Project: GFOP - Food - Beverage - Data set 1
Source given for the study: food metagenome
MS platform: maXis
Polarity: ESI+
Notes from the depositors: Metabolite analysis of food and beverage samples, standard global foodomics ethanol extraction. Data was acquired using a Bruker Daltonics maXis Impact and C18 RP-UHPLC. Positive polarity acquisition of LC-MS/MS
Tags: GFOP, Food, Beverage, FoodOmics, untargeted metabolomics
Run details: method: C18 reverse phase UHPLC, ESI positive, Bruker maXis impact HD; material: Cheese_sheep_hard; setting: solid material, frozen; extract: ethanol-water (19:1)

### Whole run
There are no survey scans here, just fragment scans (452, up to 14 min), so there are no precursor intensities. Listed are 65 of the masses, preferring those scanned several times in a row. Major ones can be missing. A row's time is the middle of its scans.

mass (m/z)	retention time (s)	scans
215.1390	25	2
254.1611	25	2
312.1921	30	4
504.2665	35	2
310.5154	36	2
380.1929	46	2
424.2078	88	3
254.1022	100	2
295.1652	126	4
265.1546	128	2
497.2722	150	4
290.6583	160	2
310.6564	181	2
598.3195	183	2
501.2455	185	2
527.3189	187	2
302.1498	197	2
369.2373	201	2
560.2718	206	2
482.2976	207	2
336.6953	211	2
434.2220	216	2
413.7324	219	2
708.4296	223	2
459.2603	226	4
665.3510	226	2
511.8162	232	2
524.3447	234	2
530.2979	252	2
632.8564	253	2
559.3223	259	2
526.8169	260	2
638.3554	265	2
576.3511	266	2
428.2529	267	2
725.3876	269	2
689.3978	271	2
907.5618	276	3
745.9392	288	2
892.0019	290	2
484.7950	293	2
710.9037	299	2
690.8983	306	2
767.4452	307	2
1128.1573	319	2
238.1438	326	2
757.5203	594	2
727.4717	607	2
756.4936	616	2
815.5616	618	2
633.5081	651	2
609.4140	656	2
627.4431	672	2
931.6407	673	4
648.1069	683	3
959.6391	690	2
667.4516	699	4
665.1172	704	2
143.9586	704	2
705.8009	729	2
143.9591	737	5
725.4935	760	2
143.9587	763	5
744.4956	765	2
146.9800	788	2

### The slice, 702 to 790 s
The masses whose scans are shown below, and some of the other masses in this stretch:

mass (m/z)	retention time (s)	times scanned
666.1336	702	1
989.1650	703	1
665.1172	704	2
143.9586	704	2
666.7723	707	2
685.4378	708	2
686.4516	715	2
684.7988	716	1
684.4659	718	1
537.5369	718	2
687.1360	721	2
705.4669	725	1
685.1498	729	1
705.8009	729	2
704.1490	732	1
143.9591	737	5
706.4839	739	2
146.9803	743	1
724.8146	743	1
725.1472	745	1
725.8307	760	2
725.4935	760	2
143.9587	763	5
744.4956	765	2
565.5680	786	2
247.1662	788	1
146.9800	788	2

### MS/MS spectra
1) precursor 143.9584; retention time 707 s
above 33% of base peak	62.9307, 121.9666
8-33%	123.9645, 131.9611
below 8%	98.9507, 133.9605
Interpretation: Reads as inorganic or metal-containing ion.

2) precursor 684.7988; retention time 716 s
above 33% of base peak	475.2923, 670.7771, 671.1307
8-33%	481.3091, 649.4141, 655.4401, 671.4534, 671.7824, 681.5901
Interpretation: Reads as inorganic or metal-containing ion. A better scan would help confirm this.

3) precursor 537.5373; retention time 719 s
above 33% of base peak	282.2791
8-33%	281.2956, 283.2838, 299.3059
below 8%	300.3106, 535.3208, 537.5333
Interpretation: Tentatively N-[2-(hexadecanoylamino)ethyl]hexadecanamide, CCCCCCCCCCCCCCCC(=O)NCCNC(=O)CCCCCCCCCCCCCCC or a related isomer (C34H68N2O2, [M+H]+). Likely class: Fatty Acyls.
Peaks: 281.2956 = C18H37N2+; 282.2791 = C18H36NO+; 299.3059 = C18H39N2O+; 537.5333 = C34H69N2O2+ precursor

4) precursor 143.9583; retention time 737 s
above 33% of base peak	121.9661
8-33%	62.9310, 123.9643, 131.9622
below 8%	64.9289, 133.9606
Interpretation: Reads as inorganic or metal-containing ion.

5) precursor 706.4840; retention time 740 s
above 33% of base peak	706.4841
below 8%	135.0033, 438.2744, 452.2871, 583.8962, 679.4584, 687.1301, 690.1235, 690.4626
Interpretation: Ion formula probably C37H71NO9P+. The selected precursor is its M+2 isotope peak.

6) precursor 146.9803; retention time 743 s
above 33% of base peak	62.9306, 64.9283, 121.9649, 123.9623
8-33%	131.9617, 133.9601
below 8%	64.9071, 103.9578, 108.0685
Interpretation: Reads as inorganic or metal-containing ion.

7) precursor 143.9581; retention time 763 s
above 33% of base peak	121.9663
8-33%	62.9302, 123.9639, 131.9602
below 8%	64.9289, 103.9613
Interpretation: Reads as inorganic or metal-containing ion.

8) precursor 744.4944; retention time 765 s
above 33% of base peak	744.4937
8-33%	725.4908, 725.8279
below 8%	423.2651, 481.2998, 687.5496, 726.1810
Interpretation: The ion is C41H72NNaO7P+. This ion alone may not settle the call.

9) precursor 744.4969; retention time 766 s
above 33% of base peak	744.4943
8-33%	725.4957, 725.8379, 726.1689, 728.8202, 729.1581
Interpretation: Ion formula probably C41H72NNaO7P+. This ion alone may not settle the call.

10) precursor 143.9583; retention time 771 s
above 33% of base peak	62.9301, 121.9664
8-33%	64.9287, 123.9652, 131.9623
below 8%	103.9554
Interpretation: Reads as inorganic or metal-containing ion.

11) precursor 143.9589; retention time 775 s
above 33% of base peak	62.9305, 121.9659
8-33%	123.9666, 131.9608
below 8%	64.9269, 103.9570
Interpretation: Reads as inorganic or metal-containing ion.

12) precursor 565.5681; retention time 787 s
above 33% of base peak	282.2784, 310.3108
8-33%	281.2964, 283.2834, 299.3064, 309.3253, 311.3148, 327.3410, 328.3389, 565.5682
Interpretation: Tentatively N-[2-(hexadecanoylamino)ethyl]octadecanamide, CCCCCCCCCCCCCCCCCC(=O)NCCNC(=O)CCCCCCCCCCCCCCC or a related isomer (C36H72N2O2, [M+H]+).
Peaks: 281.2964 = C18H37N2+; 282.2784 = C18H36NO+; 299.3064 = C18H39N2O+; 309.3253 = C20H41N2+; 310.3108 = C20H40NO+; 565.5682 = C36H73N2O2+ precursor

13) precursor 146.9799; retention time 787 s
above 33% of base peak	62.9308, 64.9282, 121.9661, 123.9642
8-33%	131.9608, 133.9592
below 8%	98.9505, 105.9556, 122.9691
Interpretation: Reads as inorganic or metal-containing ion.

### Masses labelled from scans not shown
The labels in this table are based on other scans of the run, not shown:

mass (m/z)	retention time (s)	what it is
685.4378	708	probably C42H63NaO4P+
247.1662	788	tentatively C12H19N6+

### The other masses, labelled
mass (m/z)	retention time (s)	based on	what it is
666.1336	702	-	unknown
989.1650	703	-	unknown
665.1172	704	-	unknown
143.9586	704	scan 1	probably an inorganic or metal-containing ion
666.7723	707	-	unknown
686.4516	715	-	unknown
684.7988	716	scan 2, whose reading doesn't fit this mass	unknown
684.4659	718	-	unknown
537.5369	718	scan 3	tentatively N-[2-(hexadecanoylamino)ethyl]hexadecanamide or an isomer, C34H68N2O2 [M+H]+, usually a lab contaminant
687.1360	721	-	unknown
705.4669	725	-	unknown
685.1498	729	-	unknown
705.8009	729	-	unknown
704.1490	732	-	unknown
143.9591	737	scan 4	probably an inorganic or metal-containing ion
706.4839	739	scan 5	perhaps an isotope peak of C37H71NO9P+
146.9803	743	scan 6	probably an inorganic or metal-containing ion
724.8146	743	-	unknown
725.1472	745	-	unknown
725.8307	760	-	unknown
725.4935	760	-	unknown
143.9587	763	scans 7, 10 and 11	probably an inorganic or metal-containing ion
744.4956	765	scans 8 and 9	probably C41H72NNaO7P+
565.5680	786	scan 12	tentatively N-[2-(hexadecanoylamino)ethyl]octadecanamide or an isomer, C36H72N2O2 [M+H]+, usually a lab contaminant
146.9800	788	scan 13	probably an inorganic or metal-containing ion